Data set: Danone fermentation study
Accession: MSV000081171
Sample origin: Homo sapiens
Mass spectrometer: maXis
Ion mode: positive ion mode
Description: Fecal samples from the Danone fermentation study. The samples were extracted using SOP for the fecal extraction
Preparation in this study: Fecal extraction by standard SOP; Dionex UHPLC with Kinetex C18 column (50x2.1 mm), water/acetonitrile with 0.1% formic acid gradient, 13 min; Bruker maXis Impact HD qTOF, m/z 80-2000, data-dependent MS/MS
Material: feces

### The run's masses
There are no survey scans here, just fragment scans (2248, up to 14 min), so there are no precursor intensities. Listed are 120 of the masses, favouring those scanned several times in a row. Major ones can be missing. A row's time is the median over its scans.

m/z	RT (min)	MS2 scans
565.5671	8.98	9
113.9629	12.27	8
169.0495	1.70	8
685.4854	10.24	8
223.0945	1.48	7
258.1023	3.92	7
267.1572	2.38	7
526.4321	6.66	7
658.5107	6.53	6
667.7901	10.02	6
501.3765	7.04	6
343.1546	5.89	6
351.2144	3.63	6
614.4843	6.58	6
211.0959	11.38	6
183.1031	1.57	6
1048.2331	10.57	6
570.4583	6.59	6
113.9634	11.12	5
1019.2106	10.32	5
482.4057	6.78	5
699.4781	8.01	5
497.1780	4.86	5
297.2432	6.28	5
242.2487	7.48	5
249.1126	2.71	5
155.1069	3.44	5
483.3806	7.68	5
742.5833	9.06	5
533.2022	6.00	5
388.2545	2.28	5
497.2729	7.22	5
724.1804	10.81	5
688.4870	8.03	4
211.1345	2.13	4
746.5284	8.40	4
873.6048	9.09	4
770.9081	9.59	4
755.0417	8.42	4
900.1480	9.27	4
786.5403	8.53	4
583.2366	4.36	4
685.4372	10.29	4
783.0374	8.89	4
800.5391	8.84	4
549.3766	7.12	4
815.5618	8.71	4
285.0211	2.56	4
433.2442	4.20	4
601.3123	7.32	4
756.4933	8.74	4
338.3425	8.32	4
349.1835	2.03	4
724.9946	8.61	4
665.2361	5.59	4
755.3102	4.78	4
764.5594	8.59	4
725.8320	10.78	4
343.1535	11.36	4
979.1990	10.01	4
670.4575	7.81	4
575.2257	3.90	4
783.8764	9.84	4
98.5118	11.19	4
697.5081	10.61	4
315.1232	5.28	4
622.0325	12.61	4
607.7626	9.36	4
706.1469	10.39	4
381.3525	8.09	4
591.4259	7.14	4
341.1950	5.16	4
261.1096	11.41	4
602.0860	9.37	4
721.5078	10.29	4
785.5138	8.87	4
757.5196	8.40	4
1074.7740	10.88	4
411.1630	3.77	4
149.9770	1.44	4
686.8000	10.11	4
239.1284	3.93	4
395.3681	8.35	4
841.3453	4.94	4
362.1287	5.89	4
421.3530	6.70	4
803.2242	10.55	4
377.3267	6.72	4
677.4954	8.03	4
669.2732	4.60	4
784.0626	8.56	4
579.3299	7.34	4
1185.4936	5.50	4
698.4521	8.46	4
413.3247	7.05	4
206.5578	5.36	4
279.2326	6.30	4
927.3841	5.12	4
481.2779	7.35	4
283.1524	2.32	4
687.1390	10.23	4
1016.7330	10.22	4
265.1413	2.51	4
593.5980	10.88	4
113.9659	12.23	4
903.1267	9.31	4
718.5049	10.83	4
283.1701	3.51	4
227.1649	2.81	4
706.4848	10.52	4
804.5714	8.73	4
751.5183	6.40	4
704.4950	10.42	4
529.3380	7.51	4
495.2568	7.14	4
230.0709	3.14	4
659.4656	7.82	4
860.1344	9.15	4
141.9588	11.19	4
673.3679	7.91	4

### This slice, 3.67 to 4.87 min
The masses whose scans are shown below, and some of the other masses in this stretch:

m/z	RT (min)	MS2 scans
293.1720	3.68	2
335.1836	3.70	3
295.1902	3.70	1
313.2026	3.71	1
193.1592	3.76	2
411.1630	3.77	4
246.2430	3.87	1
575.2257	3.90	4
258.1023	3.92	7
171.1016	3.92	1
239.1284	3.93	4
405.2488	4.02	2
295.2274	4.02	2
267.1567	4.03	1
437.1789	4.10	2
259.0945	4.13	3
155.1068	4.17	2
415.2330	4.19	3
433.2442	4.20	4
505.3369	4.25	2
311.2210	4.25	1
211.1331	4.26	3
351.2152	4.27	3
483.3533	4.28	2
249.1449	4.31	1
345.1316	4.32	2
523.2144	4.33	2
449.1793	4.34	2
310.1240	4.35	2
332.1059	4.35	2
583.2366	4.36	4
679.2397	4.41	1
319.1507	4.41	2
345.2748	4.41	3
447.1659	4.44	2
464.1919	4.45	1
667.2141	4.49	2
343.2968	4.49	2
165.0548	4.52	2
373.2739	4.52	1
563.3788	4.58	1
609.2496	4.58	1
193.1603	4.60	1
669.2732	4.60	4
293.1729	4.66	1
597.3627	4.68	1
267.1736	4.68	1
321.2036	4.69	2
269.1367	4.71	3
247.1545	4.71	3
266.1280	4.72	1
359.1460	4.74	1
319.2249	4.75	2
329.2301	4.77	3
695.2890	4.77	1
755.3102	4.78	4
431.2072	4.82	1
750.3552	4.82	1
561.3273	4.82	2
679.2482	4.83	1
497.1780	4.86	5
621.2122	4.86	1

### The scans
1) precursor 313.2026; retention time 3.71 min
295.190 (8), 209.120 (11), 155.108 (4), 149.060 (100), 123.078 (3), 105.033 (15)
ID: Ion C17H29O5+, likely [M+H]+ of C17H28O5; structure open.
Peak formulas, by exact mass: 105.033: C7H5O+; 149.060: C9H9O2+; 295.190: C17H27O4+ loss of H2O

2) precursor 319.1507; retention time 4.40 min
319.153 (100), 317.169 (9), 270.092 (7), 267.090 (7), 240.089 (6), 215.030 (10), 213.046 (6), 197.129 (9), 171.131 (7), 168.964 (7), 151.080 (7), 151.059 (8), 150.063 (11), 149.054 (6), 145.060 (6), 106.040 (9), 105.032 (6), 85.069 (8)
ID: Tentative composition C16H24NaO5+. A better scan would help confirm this.

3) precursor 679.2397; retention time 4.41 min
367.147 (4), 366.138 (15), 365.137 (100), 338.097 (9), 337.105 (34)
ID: Tentative composition C35H35N8O5S+. A better scan would help confirm this.
Chance of each structure for C35H34N8O5S [M+H]+: [C-]#[N+]C(=Cc1cc2c(s1)-c1ccc(N(C)CCOC(=O)NCc3ccc(COc4nc(N)nc5nc[nH]c45)cc3)cc1C2(C)C)C(=O)OC: 0.16; COC(=O)C(C#N)=Cc1cc2c(s1)-c1ccc(N(C)CCOC(=O)NCc3ccc(COc4nc(N)nc5nc[nH]c45)cc3)cc1C2(C)C: 0.09; something else: 0.75

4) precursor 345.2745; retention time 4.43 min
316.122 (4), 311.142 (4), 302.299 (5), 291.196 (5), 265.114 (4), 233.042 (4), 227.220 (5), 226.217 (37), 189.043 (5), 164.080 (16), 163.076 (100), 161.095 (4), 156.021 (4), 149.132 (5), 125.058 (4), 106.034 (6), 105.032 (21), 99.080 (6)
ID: [M+H]+ of C18H36N2O4; a weak lead is CCCCCCCCCCCC(=O)NCCN(CCO)CC(=O)O or something close to it. Likely class: Carboxylic acids and derivatives. A better scan would help confirm this.
Peak formulas, by exact mass: 99.080: C6H11O+; 149.132: C11H17+; 163.076: C10H11O2+; 226.217: C14H28NO+

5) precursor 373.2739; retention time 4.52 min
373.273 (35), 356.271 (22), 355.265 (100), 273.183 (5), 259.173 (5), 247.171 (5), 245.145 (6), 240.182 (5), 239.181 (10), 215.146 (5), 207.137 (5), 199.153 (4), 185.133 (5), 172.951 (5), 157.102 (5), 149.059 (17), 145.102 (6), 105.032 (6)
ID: Ion C24H37O3+, likely [M+H]+ of C24H36O3; structure open.
Peak formulas, by exact mass: 149.059: C9H9O2+; 157.102: C12H13+; 185.133: C14H17+; 207.137: C13H19O2+; 273.183: C18H25O2+; 355.265: C24H35O2+ loss of H2O; 373.273: C24H37O3+ precursor

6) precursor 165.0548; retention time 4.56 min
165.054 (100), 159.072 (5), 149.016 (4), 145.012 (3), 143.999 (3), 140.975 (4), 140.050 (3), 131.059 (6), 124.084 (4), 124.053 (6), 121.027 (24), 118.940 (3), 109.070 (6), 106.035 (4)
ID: Ion formula C9H9O3+; adduct and structure open. A better scan would help confirm this.

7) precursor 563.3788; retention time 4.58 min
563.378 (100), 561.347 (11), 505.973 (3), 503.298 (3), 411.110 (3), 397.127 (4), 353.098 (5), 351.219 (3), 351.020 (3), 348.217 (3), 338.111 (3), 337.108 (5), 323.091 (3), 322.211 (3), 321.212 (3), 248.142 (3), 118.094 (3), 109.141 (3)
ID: Tentative composition C27H56NaO10+. Another ion of the same compound would help confirm this.

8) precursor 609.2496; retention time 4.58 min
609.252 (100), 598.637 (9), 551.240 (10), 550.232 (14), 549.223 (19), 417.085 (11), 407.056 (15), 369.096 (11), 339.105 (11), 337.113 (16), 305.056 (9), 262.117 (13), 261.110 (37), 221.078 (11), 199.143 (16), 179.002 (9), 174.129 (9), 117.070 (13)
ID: Tentative composition C28H42NaO13+. A better scan would help confirm this.

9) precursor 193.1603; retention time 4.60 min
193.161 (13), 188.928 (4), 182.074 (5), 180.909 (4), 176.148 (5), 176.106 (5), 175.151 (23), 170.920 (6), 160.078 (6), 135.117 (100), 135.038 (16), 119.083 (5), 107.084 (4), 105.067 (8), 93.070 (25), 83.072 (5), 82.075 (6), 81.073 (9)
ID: Fragments with one fitting formula: 135.117 C10H15+, 93.070 C7H9+. Formula: undetermined. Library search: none.

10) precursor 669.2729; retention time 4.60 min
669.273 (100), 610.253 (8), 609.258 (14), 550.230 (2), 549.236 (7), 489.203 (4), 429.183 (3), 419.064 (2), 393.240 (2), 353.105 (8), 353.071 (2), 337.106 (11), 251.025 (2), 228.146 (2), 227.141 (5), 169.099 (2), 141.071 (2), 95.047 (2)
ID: Tentative composition C30H46NaO15+. A better scan would help confirm this.

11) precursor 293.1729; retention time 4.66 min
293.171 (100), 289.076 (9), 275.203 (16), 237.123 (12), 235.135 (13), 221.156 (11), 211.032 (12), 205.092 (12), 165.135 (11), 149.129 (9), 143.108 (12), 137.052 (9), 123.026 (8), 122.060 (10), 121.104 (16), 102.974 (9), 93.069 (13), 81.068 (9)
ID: Tentative composition C15H26NaO4+. A better scan would help confirm this.

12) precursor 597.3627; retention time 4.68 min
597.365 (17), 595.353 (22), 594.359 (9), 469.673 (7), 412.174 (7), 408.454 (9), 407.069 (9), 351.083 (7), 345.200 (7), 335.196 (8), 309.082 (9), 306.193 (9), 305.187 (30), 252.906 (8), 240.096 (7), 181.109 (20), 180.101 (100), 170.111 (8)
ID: Tentatively Stercobilinogen, CCC1C(=O)NC(Cc2[nH]c(Cc3[nH]c(CC4NC(=O)C(C)C4CC)c(C)c3CCC(=O)O)c(CCC(=O)O)c2C)C1C (C33H48N4O6, [M+H]+). A better scan would help confirm this.
Peak formulas, by exact mass: 180.101: C10H14NO2+; 181.109: C8H13N4O+; 240.096: C10H14N3O4+; 305.187: C17H25N2O3+; 309.082: C12H13N4O6+; 335.196: C18H27N2O4+; 345.200: C16H29N2O6+; 412.174: C23H26NO6+; 597.365: C33H49N4O6+ precursor
Chance of each structure for C33H48N4O6 [M+H]+: Stercobilinogen, CCC1C(=O)NC(Cc2[nH]c(Cc3[nH]c(CC4NC(=O)C(C)C4CC)c(C)c3CCC(=O)O)c(CCC(=O)O)c2C)C1C: 0.65; something else: 0.35

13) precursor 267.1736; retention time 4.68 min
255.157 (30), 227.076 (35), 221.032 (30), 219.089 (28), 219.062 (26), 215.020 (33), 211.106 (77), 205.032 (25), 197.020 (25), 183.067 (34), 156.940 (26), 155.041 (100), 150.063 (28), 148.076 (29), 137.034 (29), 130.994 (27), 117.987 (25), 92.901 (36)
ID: Tentative composition C12H28O4P+. A better scan would help confirm this. Much of the strong signal is not assigned to this ion.

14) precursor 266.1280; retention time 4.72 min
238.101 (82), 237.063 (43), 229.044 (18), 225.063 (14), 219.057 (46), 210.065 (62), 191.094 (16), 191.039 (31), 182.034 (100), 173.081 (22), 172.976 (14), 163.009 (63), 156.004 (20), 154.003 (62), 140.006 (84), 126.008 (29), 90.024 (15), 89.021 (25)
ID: Losses from the precursor: C4H8 to 210.065. Formula: undetermined. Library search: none.

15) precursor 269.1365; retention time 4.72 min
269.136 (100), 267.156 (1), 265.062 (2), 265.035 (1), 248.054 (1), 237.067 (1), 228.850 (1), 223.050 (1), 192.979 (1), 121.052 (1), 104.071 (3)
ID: Tentative composition C12H22NaO5+. Another ion of the same compound would help confirm this.

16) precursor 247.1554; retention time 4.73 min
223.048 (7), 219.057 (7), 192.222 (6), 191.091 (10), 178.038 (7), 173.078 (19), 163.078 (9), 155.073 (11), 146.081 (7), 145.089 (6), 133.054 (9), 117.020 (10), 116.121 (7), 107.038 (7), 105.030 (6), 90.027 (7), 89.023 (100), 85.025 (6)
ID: Ion C12H23O5+, likely [M+H]+ of C12H22O5; structure open. A better scan would help confirm this.
Peak formulas, by exact mass: 89.023: C3H5O3+; 191.091: C8H15O5+ loss of C4H8
Chance of each structure for C12H22O5 [M+H]+: butyl 2-(2-butoxy-2-oxoethoxy)acetate, CCCCOC(=O)COCC(=O)OCCCC: 0.14; dibutyl (s)-malate, CCCCOC(=O)CC(O)C(=O)OCCCC: 0.09; something else: 0.77

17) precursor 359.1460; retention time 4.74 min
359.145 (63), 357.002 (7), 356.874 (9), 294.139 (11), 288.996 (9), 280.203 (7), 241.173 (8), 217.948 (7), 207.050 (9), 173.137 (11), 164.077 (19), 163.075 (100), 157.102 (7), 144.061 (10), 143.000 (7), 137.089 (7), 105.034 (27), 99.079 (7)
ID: Tentative composition C18H24NaO6+.
Peak formulas, by exact mass: 99.079: C6H11O+; 105.034: C7H5O+; 157.102: C12H13+; 163.075: C10H11O2+; 359.145: C18H24NaO6+ precursor

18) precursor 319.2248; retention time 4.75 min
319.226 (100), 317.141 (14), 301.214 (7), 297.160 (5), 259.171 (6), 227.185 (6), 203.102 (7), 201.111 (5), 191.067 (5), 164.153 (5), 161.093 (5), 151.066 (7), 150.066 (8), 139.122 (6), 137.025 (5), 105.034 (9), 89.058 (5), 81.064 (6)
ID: Tentative composition C20H31O3+. A better scan would help confirm this.

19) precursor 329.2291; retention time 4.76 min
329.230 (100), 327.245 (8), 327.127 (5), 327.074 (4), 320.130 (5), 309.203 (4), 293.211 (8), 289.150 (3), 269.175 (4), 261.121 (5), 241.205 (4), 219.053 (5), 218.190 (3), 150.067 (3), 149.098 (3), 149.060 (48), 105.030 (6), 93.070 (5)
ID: Fragments with one fitting formula: 93.070 C7H9+. Formula: undetermined. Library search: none.

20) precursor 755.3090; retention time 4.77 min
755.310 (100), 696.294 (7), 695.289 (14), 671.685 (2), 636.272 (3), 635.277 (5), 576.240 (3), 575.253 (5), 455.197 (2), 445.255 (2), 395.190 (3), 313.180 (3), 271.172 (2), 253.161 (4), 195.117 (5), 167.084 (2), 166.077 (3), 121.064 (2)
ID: Tentative composition C34H52NaO17+. Likely class: Prenol lipids.
Peak formulas, by exact mass: 121.064: C8H9O+; 166.077: C13H10+•; 167.084: C13H11+; 195.117: C15H15+; 313.180: C20H25O3+; 445.255: C24H38NaO6+; 636.272: C30H45NaO13+•; 755.310: C34H52NaO17+ precursor

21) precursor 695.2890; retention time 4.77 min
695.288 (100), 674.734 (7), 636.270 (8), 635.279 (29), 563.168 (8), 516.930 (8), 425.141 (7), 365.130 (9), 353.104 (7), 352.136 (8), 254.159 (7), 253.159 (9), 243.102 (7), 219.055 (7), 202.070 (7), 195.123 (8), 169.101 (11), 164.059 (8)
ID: Ion formula C32H48NaO15+; adduct and structure open. A better scan would help confirm this.

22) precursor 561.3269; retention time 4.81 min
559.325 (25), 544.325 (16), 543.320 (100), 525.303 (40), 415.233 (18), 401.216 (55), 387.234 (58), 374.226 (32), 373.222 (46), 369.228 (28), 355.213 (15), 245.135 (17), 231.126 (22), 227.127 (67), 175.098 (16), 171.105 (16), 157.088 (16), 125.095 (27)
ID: Ion formula C28H49O11+; adduct and structure open. A better scan would help confirm this.

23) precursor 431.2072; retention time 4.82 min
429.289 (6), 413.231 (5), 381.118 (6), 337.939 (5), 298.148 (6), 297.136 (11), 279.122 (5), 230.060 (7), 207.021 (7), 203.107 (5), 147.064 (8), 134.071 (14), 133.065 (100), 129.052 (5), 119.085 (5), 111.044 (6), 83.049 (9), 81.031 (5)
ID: Tentative composition C24H31O7+. A better scan would help confirm this.
Peak formulas, by exact mass: 83.049: C5H7O+; 111.044: C6H7O2+; 119.085: C9H11+; 133.065: C9H9O+; 203.107: C13H15O2+; 279.122: C15H19O5+

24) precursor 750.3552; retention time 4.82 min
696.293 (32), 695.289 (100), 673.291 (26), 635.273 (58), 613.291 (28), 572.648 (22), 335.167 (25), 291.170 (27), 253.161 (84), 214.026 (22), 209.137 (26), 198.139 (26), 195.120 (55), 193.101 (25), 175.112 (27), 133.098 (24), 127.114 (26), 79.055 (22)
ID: Tentative composition C34H56NO17+. Another ion of the same compound would help confirm this.

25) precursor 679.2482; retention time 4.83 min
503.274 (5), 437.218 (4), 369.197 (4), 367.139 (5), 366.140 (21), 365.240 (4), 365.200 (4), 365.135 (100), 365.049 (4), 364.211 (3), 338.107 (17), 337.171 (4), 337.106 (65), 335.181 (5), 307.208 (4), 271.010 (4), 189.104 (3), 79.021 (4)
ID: Tentative composition C35H35N8O5S+. A better scan would help confirm this.
Chance of each structure for C35H34N8O5S [M+H]+: [C-]#[N+]C(=Cc1cc2c(s1)-c1ccc(N(C)CCOC(=O)NCc3ccc(COc4nc(N)nc5nc[nH]c45)cc3)cc1C2(C)C)C(=O)OC: 0.16; COC(=O)C(C#N)=Cc1cc2c(s1)-c1ccc(N(C)CCOC(=O)NCc3ccc(COc4nc(N)nc5nc[nH]c45)cc3)cc1C2(C)C: 0.08; something else: 0.76

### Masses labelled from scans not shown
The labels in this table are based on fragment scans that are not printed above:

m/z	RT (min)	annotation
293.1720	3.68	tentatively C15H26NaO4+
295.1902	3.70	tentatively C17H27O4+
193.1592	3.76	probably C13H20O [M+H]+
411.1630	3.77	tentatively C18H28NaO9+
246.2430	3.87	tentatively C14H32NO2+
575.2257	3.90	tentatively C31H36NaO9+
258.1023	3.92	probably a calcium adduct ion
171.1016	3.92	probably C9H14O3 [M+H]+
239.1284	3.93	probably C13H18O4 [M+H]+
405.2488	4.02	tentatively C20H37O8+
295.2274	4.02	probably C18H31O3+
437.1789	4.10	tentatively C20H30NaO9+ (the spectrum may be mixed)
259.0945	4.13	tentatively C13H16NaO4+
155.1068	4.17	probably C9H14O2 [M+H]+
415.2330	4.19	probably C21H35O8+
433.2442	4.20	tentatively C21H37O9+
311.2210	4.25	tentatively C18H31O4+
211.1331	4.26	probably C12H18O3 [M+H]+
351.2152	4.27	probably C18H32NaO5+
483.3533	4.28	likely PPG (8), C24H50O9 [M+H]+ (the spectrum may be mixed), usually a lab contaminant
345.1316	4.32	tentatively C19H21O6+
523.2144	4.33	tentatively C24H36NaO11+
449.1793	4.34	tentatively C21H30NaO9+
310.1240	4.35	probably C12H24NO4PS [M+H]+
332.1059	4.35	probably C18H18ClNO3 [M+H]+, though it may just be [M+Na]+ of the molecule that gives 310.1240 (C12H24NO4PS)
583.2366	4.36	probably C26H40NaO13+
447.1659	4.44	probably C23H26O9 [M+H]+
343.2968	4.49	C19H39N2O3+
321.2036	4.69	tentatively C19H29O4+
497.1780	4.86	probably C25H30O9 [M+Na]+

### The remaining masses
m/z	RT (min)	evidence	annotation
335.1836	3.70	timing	probably [M+Na]+ of the molecule that gives 313.2026 (C17H28O5)
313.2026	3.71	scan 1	probably C17H28O5 [M+H]+
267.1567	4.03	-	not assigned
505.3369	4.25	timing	probably [M+Na]+ of the molecule that gives 483.3533 (likely PPG (8)), usually a lab contaminant
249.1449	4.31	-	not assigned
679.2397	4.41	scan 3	tentatively C35H35N8O5S+
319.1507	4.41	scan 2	tentatively C16H24NaO5+
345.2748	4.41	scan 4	tentatively CCCCCCCCCCCC(=O)NCCN(CCO)CC(=O)O or an isomer, C18H36N2O4 [M+H]+, usually a lab contaminant
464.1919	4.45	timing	probably [M+NH4]+ of the molecule that gives 447.1659 (C23H26O9)
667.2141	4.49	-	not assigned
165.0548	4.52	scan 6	probably C9H9O3+
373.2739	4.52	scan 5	probably C24H36O3 [M+H]+
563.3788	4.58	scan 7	tentatively C27H56NaO10+
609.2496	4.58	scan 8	tentatively C28H42NaO13+
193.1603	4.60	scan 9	not assigned
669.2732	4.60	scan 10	tentatively C30H46NaO15+
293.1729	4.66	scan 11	tentatively C15H26NaO4+
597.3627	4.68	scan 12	tentatively Stercobilinogen, C33H48N4O6 [M+H]+
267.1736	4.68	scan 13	tentatively C12H28O4P+ (the spectrum may be mixed)
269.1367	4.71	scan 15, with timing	probably [M+Na]+ of the molecule that gives 247.1545 (C12H22O5)
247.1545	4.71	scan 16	probably C12H22O5 [M+H]+
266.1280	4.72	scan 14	not assigned
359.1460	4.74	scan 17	tentatively C18H24NaO6+
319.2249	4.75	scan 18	tentatively C20H31O3+
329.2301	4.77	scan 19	not assigned
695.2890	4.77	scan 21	probably C32H48NaO15+
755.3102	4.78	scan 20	tentatively C34H52NaO17+
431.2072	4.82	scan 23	tentatively C24H31O7+
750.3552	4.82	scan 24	tentatively C34H56NO17+
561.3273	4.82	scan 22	probably C28H49O11+
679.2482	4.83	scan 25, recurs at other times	tentatively C35H35N8O5S+ (perhaps background, or a peak's tail)
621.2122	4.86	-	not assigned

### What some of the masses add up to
- At 3.71 min, 2 masses probably come from one molecule, C17H28O5: 313.2026 [M+H]+ and 335.1836 [M+Na]+.
- At 4.28 min, 2 masses probably come from one molecule, likely PPG (8) (C24H50O9), usually a lab contaminant: 483.3533 [M+H]+ and 505.3369 [M+Na]+.
- At 4.44 min, 2 masses probably come from one molecule, C23H26O9: 447.1659 [M+H]+ and 464.1919 [M+NH4]+.
- At 4.71 min, 2 masses probably come from one molecule, C12H22O5: 247.1545 [M+H]+ and 269.1367 [M+Na]+.